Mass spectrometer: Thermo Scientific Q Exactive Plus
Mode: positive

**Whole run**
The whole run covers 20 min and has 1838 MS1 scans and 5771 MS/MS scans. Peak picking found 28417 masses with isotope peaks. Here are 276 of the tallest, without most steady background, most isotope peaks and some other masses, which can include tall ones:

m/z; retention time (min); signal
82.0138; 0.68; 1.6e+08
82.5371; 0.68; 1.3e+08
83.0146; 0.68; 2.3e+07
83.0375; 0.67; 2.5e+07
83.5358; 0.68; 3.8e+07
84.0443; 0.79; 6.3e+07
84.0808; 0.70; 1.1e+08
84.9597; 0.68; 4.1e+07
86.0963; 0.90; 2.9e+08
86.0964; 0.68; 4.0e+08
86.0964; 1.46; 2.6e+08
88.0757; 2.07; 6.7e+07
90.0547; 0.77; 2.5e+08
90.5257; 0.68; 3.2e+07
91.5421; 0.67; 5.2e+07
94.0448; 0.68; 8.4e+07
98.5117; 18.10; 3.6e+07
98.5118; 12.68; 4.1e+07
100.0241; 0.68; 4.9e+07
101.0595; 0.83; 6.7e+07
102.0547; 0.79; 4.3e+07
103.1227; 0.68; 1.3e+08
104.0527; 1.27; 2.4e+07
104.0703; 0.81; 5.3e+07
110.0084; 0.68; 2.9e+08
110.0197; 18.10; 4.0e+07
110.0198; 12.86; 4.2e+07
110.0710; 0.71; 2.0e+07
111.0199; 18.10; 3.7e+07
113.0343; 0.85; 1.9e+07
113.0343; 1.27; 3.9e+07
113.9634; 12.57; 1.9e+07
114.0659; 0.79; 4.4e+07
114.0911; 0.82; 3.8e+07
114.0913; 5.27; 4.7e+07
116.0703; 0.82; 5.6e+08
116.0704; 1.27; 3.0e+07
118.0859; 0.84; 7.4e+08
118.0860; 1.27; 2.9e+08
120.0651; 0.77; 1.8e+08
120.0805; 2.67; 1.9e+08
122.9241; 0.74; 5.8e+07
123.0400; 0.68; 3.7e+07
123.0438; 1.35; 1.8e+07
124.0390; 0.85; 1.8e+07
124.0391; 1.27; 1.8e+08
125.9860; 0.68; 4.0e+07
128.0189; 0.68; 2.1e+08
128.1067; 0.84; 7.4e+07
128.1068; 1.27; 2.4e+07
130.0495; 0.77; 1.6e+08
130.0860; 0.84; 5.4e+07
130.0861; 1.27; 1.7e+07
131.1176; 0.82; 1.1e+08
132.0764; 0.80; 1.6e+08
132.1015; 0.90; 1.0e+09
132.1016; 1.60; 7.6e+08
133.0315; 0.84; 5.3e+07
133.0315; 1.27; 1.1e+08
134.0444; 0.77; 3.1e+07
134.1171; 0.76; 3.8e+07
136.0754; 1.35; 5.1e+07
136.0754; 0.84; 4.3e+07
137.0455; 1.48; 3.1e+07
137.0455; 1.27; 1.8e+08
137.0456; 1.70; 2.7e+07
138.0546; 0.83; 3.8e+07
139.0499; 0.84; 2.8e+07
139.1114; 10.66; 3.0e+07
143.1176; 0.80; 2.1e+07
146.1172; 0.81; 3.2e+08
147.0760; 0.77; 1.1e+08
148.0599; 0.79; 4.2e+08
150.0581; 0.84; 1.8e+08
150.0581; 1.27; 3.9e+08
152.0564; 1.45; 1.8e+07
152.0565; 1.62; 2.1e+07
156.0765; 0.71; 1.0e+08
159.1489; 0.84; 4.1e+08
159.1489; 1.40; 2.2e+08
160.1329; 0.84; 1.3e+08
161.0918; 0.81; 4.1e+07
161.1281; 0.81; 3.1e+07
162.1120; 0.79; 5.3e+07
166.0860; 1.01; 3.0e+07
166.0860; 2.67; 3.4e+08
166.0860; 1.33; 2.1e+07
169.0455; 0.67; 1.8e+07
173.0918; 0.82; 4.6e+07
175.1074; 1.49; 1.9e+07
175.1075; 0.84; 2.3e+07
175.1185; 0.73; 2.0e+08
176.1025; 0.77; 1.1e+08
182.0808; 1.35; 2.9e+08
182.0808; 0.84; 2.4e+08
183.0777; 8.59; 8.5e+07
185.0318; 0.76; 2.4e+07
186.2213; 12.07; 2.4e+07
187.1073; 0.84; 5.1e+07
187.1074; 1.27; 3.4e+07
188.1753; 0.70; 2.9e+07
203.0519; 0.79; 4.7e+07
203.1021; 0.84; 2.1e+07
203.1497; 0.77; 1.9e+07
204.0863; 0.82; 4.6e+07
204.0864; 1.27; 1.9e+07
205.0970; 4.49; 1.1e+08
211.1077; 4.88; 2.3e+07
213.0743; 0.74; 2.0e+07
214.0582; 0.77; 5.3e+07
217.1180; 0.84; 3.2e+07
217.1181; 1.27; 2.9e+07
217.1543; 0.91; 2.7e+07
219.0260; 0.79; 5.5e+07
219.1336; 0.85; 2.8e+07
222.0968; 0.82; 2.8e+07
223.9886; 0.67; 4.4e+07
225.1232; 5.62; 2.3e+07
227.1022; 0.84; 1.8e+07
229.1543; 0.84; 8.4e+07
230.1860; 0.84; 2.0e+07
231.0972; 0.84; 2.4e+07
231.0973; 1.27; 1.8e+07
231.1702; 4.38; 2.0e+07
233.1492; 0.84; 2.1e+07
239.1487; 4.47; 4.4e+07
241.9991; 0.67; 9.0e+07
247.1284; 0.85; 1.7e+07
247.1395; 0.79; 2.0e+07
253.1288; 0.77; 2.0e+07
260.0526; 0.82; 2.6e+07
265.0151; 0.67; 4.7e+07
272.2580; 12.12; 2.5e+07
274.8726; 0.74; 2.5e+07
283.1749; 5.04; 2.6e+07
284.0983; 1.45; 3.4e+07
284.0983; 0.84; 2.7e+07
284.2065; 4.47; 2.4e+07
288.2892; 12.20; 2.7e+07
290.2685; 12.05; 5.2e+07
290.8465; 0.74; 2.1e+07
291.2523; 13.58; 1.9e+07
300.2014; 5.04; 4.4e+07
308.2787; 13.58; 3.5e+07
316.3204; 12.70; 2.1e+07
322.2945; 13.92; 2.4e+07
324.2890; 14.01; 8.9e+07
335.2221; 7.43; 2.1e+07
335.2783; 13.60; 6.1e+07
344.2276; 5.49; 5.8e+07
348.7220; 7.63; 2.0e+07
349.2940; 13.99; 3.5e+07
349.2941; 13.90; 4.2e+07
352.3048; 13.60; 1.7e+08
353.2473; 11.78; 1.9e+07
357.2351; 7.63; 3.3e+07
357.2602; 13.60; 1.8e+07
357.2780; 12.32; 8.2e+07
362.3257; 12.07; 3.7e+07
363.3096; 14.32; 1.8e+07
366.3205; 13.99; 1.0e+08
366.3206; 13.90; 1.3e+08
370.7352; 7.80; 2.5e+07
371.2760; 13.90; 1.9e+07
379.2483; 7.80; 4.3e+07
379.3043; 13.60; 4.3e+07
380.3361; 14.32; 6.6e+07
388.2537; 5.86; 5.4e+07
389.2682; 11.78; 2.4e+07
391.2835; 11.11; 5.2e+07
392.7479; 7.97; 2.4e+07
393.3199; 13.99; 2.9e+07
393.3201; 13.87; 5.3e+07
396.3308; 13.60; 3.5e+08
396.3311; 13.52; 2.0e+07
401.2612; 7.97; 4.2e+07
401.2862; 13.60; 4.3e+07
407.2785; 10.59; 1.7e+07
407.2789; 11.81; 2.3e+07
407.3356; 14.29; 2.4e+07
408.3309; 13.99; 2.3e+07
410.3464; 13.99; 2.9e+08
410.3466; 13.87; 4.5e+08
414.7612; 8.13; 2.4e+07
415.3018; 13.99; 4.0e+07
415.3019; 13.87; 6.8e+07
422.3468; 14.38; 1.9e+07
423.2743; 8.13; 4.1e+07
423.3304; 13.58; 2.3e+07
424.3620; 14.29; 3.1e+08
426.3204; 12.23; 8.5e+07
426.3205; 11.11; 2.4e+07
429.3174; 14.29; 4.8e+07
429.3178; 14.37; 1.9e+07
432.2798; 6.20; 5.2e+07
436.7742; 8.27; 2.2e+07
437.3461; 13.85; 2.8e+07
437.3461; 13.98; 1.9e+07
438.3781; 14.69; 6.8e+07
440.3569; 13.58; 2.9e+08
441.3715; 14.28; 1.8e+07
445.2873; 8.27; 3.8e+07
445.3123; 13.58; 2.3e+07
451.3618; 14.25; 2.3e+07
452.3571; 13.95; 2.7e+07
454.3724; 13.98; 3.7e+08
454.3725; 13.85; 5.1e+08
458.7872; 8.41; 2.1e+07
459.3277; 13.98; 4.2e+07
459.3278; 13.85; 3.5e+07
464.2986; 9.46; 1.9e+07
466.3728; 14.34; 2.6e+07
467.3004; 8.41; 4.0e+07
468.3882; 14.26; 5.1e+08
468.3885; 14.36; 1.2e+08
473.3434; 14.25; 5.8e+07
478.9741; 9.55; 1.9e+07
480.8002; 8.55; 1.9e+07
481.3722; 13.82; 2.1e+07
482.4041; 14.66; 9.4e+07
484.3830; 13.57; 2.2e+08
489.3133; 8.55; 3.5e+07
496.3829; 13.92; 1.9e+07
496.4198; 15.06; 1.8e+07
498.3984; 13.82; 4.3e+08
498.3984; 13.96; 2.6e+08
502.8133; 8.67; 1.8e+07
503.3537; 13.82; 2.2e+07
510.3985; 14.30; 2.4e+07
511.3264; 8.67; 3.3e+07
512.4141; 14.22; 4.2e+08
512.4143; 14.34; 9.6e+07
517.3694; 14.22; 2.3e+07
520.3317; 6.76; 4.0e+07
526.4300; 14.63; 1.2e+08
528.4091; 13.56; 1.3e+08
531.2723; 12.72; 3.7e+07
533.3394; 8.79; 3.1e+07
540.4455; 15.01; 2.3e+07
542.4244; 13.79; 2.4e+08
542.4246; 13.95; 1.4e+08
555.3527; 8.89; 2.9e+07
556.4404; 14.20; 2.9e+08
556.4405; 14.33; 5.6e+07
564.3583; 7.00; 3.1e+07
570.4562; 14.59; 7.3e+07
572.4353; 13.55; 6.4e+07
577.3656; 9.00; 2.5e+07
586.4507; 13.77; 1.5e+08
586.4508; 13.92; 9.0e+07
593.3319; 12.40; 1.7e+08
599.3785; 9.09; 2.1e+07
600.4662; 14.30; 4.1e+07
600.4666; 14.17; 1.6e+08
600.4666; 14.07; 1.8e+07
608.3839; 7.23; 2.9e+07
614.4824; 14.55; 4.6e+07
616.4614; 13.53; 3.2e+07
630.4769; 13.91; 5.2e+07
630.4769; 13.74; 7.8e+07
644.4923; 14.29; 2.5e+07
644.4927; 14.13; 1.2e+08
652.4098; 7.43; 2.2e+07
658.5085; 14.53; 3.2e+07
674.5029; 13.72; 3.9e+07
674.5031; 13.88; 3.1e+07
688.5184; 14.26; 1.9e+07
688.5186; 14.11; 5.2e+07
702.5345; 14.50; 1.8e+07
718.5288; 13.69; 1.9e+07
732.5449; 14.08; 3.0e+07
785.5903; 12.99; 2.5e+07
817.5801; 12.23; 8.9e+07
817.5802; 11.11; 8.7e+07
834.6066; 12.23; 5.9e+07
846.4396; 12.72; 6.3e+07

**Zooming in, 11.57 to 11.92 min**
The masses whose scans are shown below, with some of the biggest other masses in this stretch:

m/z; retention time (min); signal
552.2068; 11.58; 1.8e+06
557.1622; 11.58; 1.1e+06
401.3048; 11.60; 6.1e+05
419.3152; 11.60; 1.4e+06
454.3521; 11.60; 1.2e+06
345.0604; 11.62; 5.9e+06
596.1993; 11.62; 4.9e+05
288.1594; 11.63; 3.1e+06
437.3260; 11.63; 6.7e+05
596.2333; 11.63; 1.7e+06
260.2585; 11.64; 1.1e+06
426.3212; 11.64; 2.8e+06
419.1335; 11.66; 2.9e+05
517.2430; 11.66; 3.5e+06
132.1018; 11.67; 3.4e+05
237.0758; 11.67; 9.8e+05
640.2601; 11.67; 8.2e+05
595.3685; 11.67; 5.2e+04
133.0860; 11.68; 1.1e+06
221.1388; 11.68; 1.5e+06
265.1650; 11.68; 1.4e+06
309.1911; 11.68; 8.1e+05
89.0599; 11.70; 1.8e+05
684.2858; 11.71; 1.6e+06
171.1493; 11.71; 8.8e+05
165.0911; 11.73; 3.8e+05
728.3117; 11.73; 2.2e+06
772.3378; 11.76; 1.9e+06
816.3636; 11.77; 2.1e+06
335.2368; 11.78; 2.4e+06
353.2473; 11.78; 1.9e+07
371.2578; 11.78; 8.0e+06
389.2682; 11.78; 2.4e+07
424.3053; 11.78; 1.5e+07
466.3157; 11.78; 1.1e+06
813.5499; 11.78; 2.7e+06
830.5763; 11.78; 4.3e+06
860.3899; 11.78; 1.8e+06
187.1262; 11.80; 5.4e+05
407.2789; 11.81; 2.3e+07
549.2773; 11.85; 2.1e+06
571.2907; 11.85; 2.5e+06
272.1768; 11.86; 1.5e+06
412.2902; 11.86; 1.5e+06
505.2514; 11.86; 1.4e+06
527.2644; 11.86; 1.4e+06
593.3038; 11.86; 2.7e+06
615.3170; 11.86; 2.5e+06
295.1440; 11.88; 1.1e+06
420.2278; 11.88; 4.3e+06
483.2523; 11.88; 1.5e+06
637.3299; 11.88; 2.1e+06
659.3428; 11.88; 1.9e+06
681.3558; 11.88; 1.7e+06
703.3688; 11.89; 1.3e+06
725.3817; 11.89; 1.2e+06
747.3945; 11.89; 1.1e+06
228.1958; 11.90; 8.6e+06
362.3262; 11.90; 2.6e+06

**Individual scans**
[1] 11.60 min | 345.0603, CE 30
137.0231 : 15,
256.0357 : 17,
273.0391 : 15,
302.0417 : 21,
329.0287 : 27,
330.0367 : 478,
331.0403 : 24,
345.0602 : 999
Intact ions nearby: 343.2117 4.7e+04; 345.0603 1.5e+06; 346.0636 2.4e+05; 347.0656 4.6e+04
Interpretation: The ion is C17H13O8+. Estimated probability 0.99. Likely class: Flavonoids.
Annotated peaks:
- 329.0287 = C16H9O8+ loss of CH4
- 330.0367 = C16H10O8+•
- 345.0602 = precursor

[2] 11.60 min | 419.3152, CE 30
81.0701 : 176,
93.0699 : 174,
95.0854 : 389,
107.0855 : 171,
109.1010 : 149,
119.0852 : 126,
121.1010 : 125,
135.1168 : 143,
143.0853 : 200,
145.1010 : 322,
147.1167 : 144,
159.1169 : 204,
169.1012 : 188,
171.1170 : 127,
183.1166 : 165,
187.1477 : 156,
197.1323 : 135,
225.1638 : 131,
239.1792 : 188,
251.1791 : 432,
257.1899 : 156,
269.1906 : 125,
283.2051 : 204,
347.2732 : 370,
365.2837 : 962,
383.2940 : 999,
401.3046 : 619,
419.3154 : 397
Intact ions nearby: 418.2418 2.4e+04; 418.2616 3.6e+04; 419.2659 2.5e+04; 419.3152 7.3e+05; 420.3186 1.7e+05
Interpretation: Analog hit: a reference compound | CC(CCC(O)CCO)C1CCC2C3C(O)CC4CC(O)CCC4(C)C3CC(O)C12C | [M+H-H2O]+ | delta -2.0157 | -H2. That gives C26H43O4+. Treat the relationship as a lead only.
Annotated peaks:
- 93.0699 = C7H9+
- 95.0854 = C7H11+
- 107.0855 = C8H11+
- 109.1010 = C8H13+
- 119.0852 = C9H11+
- 121.1010 = C9H13+
- 135.1168 = C10H15+
- 143.0853 = C11H11+
- 145.1010 = C11H13+
- 147.1167 = C11H15+
- 159.1169 = C12H15+
- 169.1012 = C13H13+
- 171.1170 = C13H15+
- 183.1166 = C14H15+
- 187.1477 = C14H19+
- 197.1323 = C15H17+
- 225.1638 = C17H21+
- 257.1899 = C18H25O+ loss of C8H18O3
- 347.2732 = C26H35+
- 365.2837 = C26H37O+ loss of 3 H2O
- 383.2940 = C26H39O2+ loss of 2 H2O
- 419.3154 = precursor

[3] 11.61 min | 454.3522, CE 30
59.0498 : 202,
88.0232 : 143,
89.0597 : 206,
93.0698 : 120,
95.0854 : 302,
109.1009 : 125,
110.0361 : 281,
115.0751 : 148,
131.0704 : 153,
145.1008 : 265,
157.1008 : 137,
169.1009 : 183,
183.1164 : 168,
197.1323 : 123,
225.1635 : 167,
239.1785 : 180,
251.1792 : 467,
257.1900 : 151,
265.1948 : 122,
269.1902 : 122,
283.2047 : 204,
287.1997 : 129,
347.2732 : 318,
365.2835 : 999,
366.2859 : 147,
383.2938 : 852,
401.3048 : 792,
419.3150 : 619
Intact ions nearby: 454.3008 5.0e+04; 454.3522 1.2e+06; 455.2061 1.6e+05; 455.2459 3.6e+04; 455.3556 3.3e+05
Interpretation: Likely formula C26H44O5 ([M+NH4]+, ion C26H48NO5+). Estimated probability 0.78. Likely class: Steroids and steroid derivatives.
Annotated peaks:
- 59.0498 = C3H7O+
- 93.0698 = C7H9+
- 95.0854 = C7H11+
- 109.1009 = C8H13+
- 110.0361 = C6H6O2+•
- 115.0751 = C6H11O2+
- 131.0704 = C6H11O3+
- 145.1008 = C11H13+
- 157.1008 = C12H13+
- 169.1009 = C13H13+
- 183.1164 = C14H15+
- 197.1323 = C15H17+
- 225.1635 = C17H21+
- 239.1785 = C18H23+
- 365.2835 = C26H37O+
- 383.2938 = C26H39O2+
- 401.3048 = C26H41O3+ loss of 2 H2O + NH3
- 419.3150 = C26H43O4+ loss of H2O + NH3

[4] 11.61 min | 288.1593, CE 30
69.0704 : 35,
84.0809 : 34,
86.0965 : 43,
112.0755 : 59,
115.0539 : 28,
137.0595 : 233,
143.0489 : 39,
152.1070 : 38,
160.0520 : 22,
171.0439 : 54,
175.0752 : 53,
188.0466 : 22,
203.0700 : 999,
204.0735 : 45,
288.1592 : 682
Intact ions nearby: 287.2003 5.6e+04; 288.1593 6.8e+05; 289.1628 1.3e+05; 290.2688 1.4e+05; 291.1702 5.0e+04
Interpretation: The ion is C17H22NO3+. Estimated probability 1.00. Likely class: Phenols.
Annotated peaks:
- 86.0965 = C5H12N+
- 112.0755 = C6H10NO+ loss of C11H12O2
- 137.0595 = C8H9O2+ loss of C9H13NO
- 171.0439 = C11H7O2+ loss of C6H15NO
- 175.0752 = C11H11O2+ loss of C6H11NO
- 203.0700 = C12H11O3+ loss of C5H11N
- 288.1592 = precursor

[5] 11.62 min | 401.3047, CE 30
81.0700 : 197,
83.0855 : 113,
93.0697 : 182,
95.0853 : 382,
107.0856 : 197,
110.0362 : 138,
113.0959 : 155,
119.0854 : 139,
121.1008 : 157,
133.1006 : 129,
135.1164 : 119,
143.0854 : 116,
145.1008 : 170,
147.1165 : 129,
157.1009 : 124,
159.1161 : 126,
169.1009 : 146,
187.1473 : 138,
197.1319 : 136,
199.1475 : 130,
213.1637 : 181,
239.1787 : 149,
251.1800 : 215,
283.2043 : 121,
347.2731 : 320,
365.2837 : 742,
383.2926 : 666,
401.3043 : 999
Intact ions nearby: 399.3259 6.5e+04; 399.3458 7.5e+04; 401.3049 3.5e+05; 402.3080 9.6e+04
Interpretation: Comes out with scan 3, and together they fit one molecule, C26H44O5, as [M+NH4]+ there and [M+H-2H2O]+ here. So this ion is probably C26H41O3+.
Annotated peaks:
- 81.0700 = C6H9+
- 83.0855 = C6H11+
- 93.0697 = C7H9+
- 95.0853 = C7H11+
- 107.0856 = C8H11+
- 110.0362 = C6H6O2+•
- 113.0959 = C7H13O+
- 119.0854 = C9H11+
- 121.1008 = C9H13+
- 133.1006 = C10H13+
- 135.1164 = C10H15+
- 143.0854 = C11H11+
- 145.1008 = C11H13+
- 147.1165 = C11H15+
- 157.1009 = C12H13+
- 159.1161 = C12H15+
- 169.1009 = C13H13+
- 187.1473 = C14H19+
- 197.1319 = C15H17+
- 199.1475 = C15H19+
- 213.1637 = C16H21+ loss of C10H20O3
- 239.1787 = C18H23+ loss of C8H18O3
- 283.2043 = C20H27O+ loss of C6H14O2
- 347.2731 = C26H35+ loss of 3 H2O
- 365.2837 = C26H37O+ loss of 2 H2O
- 383.2926 = C26H39O2+ loss of H2O
- 401.3043 = precursor

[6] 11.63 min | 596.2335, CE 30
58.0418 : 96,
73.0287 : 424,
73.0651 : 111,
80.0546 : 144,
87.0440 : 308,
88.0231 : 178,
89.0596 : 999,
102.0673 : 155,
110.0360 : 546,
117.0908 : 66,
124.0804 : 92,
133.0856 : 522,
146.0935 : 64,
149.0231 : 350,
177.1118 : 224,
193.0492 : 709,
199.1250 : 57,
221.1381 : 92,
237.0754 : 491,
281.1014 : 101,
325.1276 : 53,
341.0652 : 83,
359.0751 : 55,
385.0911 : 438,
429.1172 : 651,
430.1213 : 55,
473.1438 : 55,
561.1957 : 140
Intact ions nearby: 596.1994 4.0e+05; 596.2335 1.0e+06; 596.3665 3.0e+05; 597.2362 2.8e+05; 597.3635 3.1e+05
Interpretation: Ion formula probably C28H38NO13+. Estimated probability 0.50. The spectrum may be mixed.
Annotated peaks:
- 73.0287 = C3H5O2+
- 73.0651 = C4H9O+
- 87.0440 = C4H7O2+
- 89.0596 = C4H9O2+
- 110.0360 = C6H6O2+•
- 117.0908 = C6H13O2+
- 133.0856 = C6H13O3+
- 149.0231 = C8H5O3+
- 177.1118 = C8H17O4+
- 193.0492 = C10H9O4+
- 221.1381 = C10H21O5+
- 237.0754 = C12H13O5+
- 281.1014 = C14H17O6+
- 325.1276 = C16H21O7+
- 359.0751 = C18H15O8+
- 561.1957 = C28H33O12+ loss of H2O + NH3

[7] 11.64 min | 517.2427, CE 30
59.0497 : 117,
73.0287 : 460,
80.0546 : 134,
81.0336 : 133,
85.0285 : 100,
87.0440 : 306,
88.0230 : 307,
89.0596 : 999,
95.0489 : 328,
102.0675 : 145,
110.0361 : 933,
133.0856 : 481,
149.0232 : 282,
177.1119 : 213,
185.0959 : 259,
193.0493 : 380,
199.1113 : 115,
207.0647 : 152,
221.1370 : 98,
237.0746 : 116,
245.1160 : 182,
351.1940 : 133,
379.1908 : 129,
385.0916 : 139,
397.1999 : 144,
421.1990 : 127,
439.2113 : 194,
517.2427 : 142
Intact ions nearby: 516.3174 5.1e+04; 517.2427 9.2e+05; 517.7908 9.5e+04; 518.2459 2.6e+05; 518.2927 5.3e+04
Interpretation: Candidate ion formulas, none certain: C28H37O9+ 0.82. Under C28H37O9+: fragments: 439.2113 C26H31O6+, 421.1990 C26H29O5+, 397.1999 C24H29O5+, 379.1908 C24H27O4+, 351.1940 C23H27O3+, 245.1160 C15H17O3+, 237.0746 C12H13O5+, 207.0647 C11H11O4+, 199.1113 C14H15O+, 193.0493 C10H9O4+, 185.0959 C13H13O+, 177.1119 C8H17O4+, 149.0232 C8H5O3+, 133.0856 C6H13O3+, 95.0489 C6H7O+, 89.0596 C4H9O2+, 87.0440 C4H7O2+, 85.0285 C4H5O2+, 81.0336 C5H5O+, 73.0287 C3H5O2+, 59.0497 C3H7O+.

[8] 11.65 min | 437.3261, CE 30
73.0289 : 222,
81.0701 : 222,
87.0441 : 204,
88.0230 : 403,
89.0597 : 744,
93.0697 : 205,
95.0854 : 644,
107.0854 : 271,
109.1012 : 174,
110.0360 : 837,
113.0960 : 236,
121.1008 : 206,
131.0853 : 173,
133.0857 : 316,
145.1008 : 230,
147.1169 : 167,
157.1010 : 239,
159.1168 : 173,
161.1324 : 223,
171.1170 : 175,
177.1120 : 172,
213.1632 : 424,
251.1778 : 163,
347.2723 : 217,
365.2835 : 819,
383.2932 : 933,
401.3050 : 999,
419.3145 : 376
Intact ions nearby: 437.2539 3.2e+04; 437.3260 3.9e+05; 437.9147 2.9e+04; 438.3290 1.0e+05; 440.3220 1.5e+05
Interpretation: Likely formula C26H44O5 ([M+H]+, ion C26H45O5+). Estimated probability 0.83. Likely class: Steroids and steroid derivatives.
Annotated peaks:
- 73.0289 = C3H5O2+
- 81.0701 = C6H9+
- 87.0441 = C4H7O2+
- 93.0697 = C7H9+
- 95.0854 = C7H11+
- 107.0854 = C8H11+
- 109.1012 = C8H13+
- 110.0360 = C6H6O2+•
- 113.0960 = C7H13O+
- 121.1008 = C9H13+
- 131.0853 = C10H11+
- 145.1008 = C11H13+
- 147.1169 = C11H15+
- 157.1010 = C12H13+
- 159.1168 = C12H15+
- 161.1324 = C12H17+
- 171.1170 = C13H15+
- 213.1632 = C16H21+
- 347.2723 = C26H35+
- 365.2835 = C26H37O+
- 383.2932 = C26H39O2+ loss of 3 H2O
- 401.3050 = C26H41O3+ loss of 2 H2O
- 419.3145 = C26H43O4+ loss of H2O

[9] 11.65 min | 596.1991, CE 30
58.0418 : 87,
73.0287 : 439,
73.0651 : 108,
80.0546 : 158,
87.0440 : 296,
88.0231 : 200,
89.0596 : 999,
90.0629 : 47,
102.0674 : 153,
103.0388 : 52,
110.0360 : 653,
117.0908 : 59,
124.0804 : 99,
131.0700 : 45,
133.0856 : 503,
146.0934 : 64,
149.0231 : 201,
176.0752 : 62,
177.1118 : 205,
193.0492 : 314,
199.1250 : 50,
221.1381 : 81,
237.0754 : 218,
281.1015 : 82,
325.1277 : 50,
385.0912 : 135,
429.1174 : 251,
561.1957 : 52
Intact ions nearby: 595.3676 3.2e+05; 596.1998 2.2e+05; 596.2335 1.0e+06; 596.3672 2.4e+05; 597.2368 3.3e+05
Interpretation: Fragments with one fitting formula: 133.0856 C6H13O3+, 117.0908 C6H13O2+, 103.0388 C4H7O3+, 89.0596 C4H9O2+, 87.0440 C4H7O2+, 73.0651 C4H9O+, 73.0287 C3H5O2+. Often a marker: 133.0856 (polyethylene glycol unit), 89.0596 (polyethylene glycol unit); isomers are possible. The spectrum may be mixed.

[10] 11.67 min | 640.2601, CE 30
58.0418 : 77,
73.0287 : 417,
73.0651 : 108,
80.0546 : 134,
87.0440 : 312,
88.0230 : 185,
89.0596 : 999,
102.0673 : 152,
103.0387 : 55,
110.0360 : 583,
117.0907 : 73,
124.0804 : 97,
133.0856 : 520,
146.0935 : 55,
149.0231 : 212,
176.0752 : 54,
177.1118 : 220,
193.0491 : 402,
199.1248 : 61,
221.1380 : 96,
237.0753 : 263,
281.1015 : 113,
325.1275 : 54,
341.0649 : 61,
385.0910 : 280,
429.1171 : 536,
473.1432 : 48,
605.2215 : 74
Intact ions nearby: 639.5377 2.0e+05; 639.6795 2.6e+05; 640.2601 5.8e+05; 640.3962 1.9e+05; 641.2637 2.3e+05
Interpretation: Fragments with one fitting formula: 133.0856 C6H13O3+, 117.0907 C6H13O2+, 103.0387 C4H7O3+, 89.0596 C4H9O2+, 87.0440 C4H7O2+, 73.0651 C4H9O+, 73.0287 C3H5O2+. Often a marker: 133.0856 (polyethylene glycol unit), 89.0596 (polyethylene glycol unit); isomers are possible. The spectrum may be mixed.

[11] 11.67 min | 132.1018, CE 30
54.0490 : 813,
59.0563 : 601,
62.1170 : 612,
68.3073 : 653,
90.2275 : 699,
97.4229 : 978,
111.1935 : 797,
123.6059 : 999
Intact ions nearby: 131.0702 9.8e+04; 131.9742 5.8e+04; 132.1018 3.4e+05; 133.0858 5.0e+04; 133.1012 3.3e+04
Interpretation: Ion formula probably C6H14NO2+. Another ion of the same compound would help confirm this. Much of the strong signal is not assigned to this ion.

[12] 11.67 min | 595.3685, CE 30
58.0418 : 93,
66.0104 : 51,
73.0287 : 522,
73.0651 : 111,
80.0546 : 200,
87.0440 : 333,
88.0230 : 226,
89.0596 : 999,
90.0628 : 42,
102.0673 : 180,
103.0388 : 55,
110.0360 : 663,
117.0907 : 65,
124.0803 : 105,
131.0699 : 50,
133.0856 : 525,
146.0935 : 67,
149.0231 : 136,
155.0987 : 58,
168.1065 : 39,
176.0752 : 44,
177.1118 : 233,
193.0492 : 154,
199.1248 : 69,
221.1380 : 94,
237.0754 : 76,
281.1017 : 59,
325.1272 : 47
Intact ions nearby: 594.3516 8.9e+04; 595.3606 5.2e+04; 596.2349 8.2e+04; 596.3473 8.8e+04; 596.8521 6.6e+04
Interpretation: Candidate ion formulas, none certain: C29H55O12+ 0.53. If right, neutral C29H54O12, [M+H]+. Under C29H55O12+: assigned ions: 325.1272 C16H21O7+, 281.1017 C14H17O6+, 237.0754 C12H13O5+, 221.1380 C10H21O5+, 193.0492 C10H9O4+, 177.1118 C8H17O4+, 149.0231 C8H5O3+, 133.0856 C6H13O3+, 131.0699 C6H11O3+, 117.0907 C6H13O2+, 103.0388 C4H7O3+, 89.0596 C4H9O2+, 87.0440 C4H7O2+, 73.0651 C4H9O+, 73.0287 C3H5O2+.

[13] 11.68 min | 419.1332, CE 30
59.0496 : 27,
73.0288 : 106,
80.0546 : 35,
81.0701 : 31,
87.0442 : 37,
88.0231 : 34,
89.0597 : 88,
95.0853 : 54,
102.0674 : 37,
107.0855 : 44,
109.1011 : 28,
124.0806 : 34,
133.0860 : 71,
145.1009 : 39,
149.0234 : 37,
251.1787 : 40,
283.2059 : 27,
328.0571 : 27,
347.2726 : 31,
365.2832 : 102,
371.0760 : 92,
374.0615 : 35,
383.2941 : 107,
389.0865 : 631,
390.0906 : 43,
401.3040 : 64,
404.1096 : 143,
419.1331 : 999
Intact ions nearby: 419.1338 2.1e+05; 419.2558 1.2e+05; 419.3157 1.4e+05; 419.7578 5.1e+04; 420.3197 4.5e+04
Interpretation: COc1ccc(-c2oc3c(OC)c(OC)c(OC)c(O)c3c(=O)c2OC)cc1OC or a close isomer (C21H22O9, [M+H]+). Estimated probability 0.93.
Annotated peaks:
- 59.0496 = C3H7O+
- 73.0288 = C3H5O2+
- 81.0701 = C6H9+
- 87.0442 = C4H7O2+
- 89.0597 = C4H9O2+
- 95.0853 = C7H11+
- 107.0855 = C8H11+
- 109.1011 = C8H13+
- 133.0860 = C6H13O3+
- 145.1009 = C11H13+
- 149.0234 = C8H5O3+
- 371.0760 = C19H15O8+
- 389.0865 = C19H17O9+ loss of C2H6
- 404.1096 = C20H20O9+•
- 419.1331 = precursor
Ranked candidates for C21H22O9 [M+H]+:
- COc1ccc(-c2oc3c(OC)c(OC)c(OC)c(O)c3c(=O)c2OC)cc1OC (28%)
- COc1c(O)cccc1-c1oc2c(OC)c(OC)c(OC)c(OC)c2c(=O)c1OC (11%)
- Natsudaidain, COc1ccc(-c2oc3c(OC)c(OC)c(OC)c(OC)c3c(=O)c2O)cc1OC (7%)
- Gardenin A, COc1cc(-c2cc(=O)c3c(O)c(OC)c(OC)c(OC)c3o2)cc(OC)c1OC (7%)
- 7-Hydroxy-3,3',4',5,6,8-hexamethoxyflavone, COc1ccc(-c2oc3c(OC)c(O)c(OC)c(OC)c3c(=O)c2OC)cc1OC (3%)
- not listed (44%)

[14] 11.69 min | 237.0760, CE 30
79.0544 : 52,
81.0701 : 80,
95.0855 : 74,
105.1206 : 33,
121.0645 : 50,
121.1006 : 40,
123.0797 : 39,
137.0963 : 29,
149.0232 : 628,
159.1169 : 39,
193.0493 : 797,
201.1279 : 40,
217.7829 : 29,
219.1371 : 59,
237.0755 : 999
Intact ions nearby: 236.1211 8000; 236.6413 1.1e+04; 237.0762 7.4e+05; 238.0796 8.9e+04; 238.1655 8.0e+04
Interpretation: Likely formula C12H12O5 ([M+H]+, ion C12H13O5+). Estimated probability 0.84.
Annotated peaks:
- 79.0544 = C6H7+ loss of C6H6O5
- 81.0701 = C6H9+ loss of C6H4O5
- 121.0645 = C8H9O+ loss of C4H4O4
- 121.1006 = C9H13+ loss of C3O5
- 123.0797 = C8H11O+ loss of C4H2O4
- 149.0232 = C8H5O3+ loss of C4H8O2
- 193.0493 = C10H9O4+ loss of C2H4O
- 237.0755 = precursor
Ranked candidates:
- O=C1OCCOCCOC(=O)c2cccc1c2 as [M+H]+ (13%)
- O=C1OCCOCCOC(=O)c2ccc1cc2 as [M+H]+ (12%)
- O=C1OCCOCCOC(=O)c2ccccc21 as [M+H]+ (8%)
- Bis(2-Hydroxyethyl) terephthalate, O=C(OCCO)c1ccc(C(=O)OCCO)cc1 as [M+H-H2O]+ (6%)
- not listed (61%)

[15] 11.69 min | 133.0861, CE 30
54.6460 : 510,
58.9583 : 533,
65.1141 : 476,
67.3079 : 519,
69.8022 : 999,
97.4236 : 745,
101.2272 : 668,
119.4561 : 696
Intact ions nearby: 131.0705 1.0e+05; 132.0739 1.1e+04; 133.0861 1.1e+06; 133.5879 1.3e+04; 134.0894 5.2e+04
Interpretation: Ion formula probably C6H13O3+. May be an in-source fragment. Much of the strong signal is not assigned to this ion.

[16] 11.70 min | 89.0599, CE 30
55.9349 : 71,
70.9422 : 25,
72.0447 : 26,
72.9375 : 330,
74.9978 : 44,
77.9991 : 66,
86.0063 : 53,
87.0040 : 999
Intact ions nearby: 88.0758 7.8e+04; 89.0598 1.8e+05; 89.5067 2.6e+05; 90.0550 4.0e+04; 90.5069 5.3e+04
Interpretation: The ion is C4H9O2+. A better scan would help confirm this. Much of the strong signal is not assigned to this ion. The spectrum may be mixed.

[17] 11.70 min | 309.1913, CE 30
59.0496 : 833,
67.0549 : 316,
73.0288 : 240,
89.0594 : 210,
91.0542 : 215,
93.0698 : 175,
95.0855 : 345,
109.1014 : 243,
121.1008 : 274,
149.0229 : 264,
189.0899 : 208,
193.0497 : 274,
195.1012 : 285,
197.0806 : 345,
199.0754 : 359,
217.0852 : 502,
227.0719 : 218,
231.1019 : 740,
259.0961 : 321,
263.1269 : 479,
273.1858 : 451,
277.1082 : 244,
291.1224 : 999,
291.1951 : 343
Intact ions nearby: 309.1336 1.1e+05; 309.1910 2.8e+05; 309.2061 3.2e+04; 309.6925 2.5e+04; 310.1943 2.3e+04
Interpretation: Ion formula probably C14H29O7+. The call may need more than this one scan. Much of the strong signal is not assigned to this ion.

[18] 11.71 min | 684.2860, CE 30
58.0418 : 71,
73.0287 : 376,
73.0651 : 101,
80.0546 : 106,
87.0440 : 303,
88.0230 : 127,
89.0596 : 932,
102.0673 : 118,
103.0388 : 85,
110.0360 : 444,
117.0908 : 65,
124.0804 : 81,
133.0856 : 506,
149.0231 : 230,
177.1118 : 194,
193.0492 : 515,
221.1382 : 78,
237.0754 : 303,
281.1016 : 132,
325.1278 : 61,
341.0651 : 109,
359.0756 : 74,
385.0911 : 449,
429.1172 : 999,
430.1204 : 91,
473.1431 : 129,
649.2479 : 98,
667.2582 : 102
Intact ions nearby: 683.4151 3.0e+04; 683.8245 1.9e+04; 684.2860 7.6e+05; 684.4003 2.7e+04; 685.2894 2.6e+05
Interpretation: Ion formula probably C32H46NO15+. Estimated probability 0.68.
Annotated peaks:
- 73.0287 = C3H5O2+
- 73.0651 = C4H9O+
- 87.0440 = C4H7O2+
- 89.0596 = C4H9O2+
- 103.0388 = C4H7O3+
- 110.0360 = C6H6O2+•
- 117.0908 = C6H13O2+
- 133.0856 = C6H13O3+
- 149.0231 = C8H5O3+
- 177.1118 = C8H17O4+
- 193.0492 = C10H9O4+
- 221.1382 = C10H21O5+
- 237.0754 = C12H13O5+
- 281.1016 = C14H17O6+
- 325.1278 = C16H21O7+
- 341.0651 = C18H13O7+
- 359.0756 = C18H15O8+
- 649.2479 = C32H41O14+ loss of H2O + NH3
- 667.2582 = C32H43O15+ loss of NH3

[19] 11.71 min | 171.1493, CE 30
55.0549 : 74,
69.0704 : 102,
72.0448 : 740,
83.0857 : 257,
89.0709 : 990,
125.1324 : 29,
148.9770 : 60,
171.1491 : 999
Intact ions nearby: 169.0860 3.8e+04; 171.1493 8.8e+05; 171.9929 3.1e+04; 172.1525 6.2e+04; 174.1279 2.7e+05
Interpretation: Likely formula C9H18N2O ([M+H]+, ion C9H19N2O+). Estimated probability 0.90.
Annotated peaks:
- 55.0549 = C4H7+ loss of C5H12N2O
- 69.0704 = C5H9+ loss of C4H10N2O
- 72.0448 = C3H6NO+ loss of C6H13N
- 83.0857 = C6H11+ loss of C3H8N2O
- 89.0709 = C3H9N2O+ loss of C6H10
- 171.1491 = precursor
Ranked candidates for C9H18N2O [M+H]+:
- 3-Cyclohexyl-1,1-dimethylurea, CN(C)C(=O)NC1CCCCC1 (28%)
- not listed (72%)

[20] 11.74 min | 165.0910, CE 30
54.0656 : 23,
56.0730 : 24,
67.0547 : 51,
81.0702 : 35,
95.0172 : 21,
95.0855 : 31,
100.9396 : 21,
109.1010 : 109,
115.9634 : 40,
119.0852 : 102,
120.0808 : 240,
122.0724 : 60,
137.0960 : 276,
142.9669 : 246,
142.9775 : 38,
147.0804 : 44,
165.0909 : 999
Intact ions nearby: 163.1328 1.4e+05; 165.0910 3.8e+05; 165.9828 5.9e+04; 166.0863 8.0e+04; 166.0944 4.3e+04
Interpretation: Losses from the precursor: H2O to 147.0804, CO to 137.0960, CH2O2 to 119.0852. Fragments with one fitting formula: 137.0960 C9H13O+, 120.0808 C8H10N+, 119.0852 C9H11+, 109.1010 C8H13+, 95.0855 C7H11+, 81.0702 C6H9+, 67.0547 C5H7+. Often a marker: 120.0808 (phenylalanine immonium); isomers are possible.

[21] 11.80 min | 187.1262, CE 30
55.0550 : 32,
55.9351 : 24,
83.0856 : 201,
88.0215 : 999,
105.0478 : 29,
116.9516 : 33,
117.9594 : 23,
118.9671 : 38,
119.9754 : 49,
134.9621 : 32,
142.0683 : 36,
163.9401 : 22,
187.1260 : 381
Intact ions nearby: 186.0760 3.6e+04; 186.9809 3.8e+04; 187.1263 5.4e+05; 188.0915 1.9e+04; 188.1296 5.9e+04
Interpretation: [M+H]+ of C9H18N2S, probably 3-cyclohexyl-1,1-dimethylthiourea, CN(C)C(=S)NC1CCCCC1. Estimated probability 0.73.
Annotated peaks:
- 83.0856 = C6H11+ loss of C3H8N2S
- 88.0215 = C3H6NS+ loss of C6H13N
- 187.1260 = precursor
Ranked candidates for C9H18N2S [M+H]+:
- 3-cyclohexyl-1,1-dimethylthiourea, CN(C)C(=S)NC1CCCCC1 (73%)
- not listed (27%)

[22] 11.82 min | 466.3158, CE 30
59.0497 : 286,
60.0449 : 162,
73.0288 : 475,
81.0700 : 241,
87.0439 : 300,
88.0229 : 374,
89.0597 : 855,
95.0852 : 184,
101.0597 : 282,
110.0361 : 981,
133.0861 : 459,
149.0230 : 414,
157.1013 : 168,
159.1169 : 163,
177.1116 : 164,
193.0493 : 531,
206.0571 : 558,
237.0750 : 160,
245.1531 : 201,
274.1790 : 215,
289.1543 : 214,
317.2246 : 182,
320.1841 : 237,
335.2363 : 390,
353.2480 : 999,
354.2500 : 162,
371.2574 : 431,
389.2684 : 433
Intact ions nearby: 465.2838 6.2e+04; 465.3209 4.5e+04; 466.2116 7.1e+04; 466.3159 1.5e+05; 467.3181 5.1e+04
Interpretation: Ion formula probably C26H44NO6+. Estimated probability 0.85. Likely class: Steroids and steroid derivatives.
Annotated peaks:
- 59.0497 = C3H7O+
- 73.0288 = C3H5O2+
- 81.0700 = C6H9+
- 87.0439 = C4H7O2+
- 95.0852 = C7H11+
- 101.0597 = C5H9O2+
- 110.0361 = C6H6O2+•
- 149.0230 = C8H5O3+
- 157.1013 = C12H13+
- 159.1169 = C12H15+
- 193.0493 = C10H9O4+
- 206.0571 = C11H10O4+•
- 237.0750 = C12H13O5+
- 245.1531 = C16H21O2+
- 274.1790 = C17H24NO2+ loss of C9H20O4
- 320.1841 = C18H26NO4+ loss of C8H18O2
- 335.2363 = C24H31O+
- 353.2480 = C24H33O2+
- 371.2574 = C24H35O3+
- 389.2684 = C24H37O4+ loss of C2H7NO2

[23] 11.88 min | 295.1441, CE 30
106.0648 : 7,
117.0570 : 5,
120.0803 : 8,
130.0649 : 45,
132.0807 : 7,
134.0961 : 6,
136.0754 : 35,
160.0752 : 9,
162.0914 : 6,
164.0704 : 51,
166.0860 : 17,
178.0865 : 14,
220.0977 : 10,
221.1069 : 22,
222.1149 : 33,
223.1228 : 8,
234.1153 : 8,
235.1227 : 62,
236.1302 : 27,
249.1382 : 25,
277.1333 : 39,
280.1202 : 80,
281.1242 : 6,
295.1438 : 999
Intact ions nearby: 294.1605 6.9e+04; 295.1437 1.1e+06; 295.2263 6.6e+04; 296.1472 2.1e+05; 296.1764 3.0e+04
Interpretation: The ion is C18H19N2O2+. Estimated probability 0.99. Likely class: Indoles and derivatives.
Annotated peaks:
- 106.0648 = C7H8N+ loss of C11H11NO2
- 120.0803 = C8H10N+ loss of C10H9NO2
- 130.0649 = C9H8N+ loss of C9H11NO2
- 132.0807 = C9H10N+ loss of C9H9NO2
- 134.0961 = C9H12N+ loss of C9H7NO2
- 136.0754 = C8H10NO+ loss of C10H9NO
- 160.0752 = C10H10NO+ loss of C8H9NO
- 162.0914 = C10H12NO+ loss of C8H7NO
- 164.0704 = C9H10NO2+ loss of C9H9N
- 166.0860 = C9H12NO2+ loss of C9H7N
- 178.0865 = C10H12NO2+ loss of C8H7N
- 221.1069 = C15H13N2+ loss of C3H6O2
- 222.1149 = C15H14N2+•
- 223.1228 = C15H15N2+ loss of C3H4O2
- 235.1227 = C16H15N2+ loss of C2H4O2
- 236.1302 = C16H16N2+•
- 249.1382 = C17H17N2+ loss of CH2O2
- 277.1333 = C18H17N2O+ loss of H2O
- 280.1202 = C17H16N2O2+•
- 295.1438 = precursor

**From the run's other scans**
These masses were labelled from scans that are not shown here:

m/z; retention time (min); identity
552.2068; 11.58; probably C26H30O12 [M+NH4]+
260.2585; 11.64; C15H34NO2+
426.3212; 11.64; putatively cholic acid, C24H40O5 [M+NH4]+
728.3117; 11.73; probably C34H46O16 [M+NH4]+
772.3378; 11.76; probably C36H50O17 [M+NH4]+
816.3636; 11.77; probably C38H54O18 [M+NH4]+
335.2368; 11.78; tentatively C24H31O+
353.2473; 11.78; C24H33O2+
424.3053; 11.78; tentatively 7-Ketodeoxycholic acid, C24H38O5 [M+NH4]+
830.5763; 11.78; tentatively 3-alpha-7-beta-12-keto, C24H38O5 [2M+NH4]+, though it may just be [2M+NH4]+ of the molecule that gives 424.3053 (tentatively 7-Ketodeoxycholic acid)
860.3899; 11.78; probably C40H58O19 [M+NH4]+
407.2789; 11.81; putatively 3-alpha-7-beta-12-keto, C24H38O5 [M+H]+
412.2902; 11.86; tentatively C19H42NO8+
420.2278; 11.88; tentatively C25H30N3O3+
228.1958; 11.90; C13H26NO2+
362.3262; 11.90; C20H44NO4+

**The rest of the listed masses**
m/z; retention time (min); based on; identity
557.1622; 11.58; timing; probably [M+Na]+ of the molecule that gives 552.2068 (C26H30O12)
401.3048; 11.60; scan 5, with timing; probably [M+H-2H2O]+ of the molecule that gives 454.3521 (C26H44O5)
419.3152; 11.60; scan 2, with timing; probably [M+H-H2O]+ of the molecule that gives 454.3521 (C26H44O5)
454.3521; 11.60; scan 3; probably C26H44O5 [M+NH4]+
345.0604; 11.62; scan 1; C17H13O8+
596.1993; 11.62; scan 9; unknown
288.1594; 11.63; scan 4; C17H22NO3+
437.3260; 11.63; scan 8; probably C26H44O5 [M+H]+
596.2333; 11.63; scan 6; tentatively C28H38NO13+ (the spectrum may be mixed)
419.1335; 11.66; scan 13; COc1ccc(-c2oc3c(OC)c(OC)c(OC)c(O)c3c(=O)c2OC)cc1OC or an isomer, C21H22O9 [M+H]+
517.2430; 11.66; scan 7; unknown
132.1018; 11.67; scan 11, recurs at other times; tentatively C6H14NO2+ (the spectrum may be mixed) (perhaps background, or a peak's tail)
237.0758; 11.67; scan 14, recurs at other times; probably C12H12O5 [M+H]+ (perhaps background, or a peak's tail)
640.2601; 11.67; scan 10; unknown
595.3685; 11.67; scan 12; unknown
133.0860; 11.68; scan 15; tentatively C6H13O3+ (the spectrum may be mixed)
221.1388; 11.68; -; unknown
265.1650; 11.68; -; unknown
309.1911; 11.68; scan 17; tentatively C14H29O7+ (the spectrum may be mixed)
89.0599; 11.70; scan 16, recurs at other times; probably C4H9O2+ (the spectrum may be mixed) (perhaps background, or a peak's tail)
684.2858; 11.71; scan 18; tentatively C32H46NO15+
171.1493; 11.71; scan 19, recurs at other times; probably C9H18N2O [M+H]+ (perhaps background, or a peak's tail)
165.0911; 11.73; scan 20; unknown
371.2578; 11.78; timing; probably [M+H-2H2O]+ of the molecule that gives 424.3053 (tentatively 7-Ketodeoxycholic acid)
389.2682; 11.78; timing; probably [M+H-H2O]+ of the molecule that gives 424.3053 (tentatively 7-Ketodeoxycholic acid)
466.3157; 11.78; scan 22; tentatively C26H44NO6+
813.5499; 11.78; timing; probably [2M+H]+ of the molecule that gives 424.3053 (tentatively 7-Ketodeoxycholic acid)
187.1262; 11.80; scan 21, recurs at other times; likely 3-cyclohexyl-1,1-dimethylthiourea, C9H18N2S [M+H]+ (perhaps background, or a peak's tail)
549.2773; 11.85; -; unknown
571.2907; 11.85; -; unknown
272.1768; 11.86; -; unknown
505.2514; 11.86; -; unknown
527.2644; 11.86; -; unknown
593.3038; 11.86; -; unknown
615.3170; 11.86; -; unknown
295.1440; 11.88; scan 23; C18H19N2O2+
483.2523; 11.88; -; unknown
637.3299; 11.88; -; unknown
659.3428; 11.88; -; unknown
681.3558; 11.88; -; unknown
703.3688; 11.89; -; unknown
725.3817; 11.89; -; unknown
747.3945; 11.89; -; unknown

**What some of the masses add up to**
- At 11.58 min, 2 masses probably come from one molecule, C26H30O12: 552.2068 [M+NH4]+ and 557.1622 [M+Na]+.
- At 11.60 min, 3 masses probably come from one molecule, C26H44O5: 454.3521 [M+NH4]+, 419.3152 [M+H-H2O]+ and 401.3048 [M+H-2H2O]+.
- At 11.78 min, 4 masses probably come from one molecule, tentatively 7-Ketodeoxycholic acid (C24H38O5): 424.3053 [M+NH4]+, 389.2682 [M+H-H2O]+, 371.2578 [M+H-2H2O]+ and 813.5499 [2M+H]+.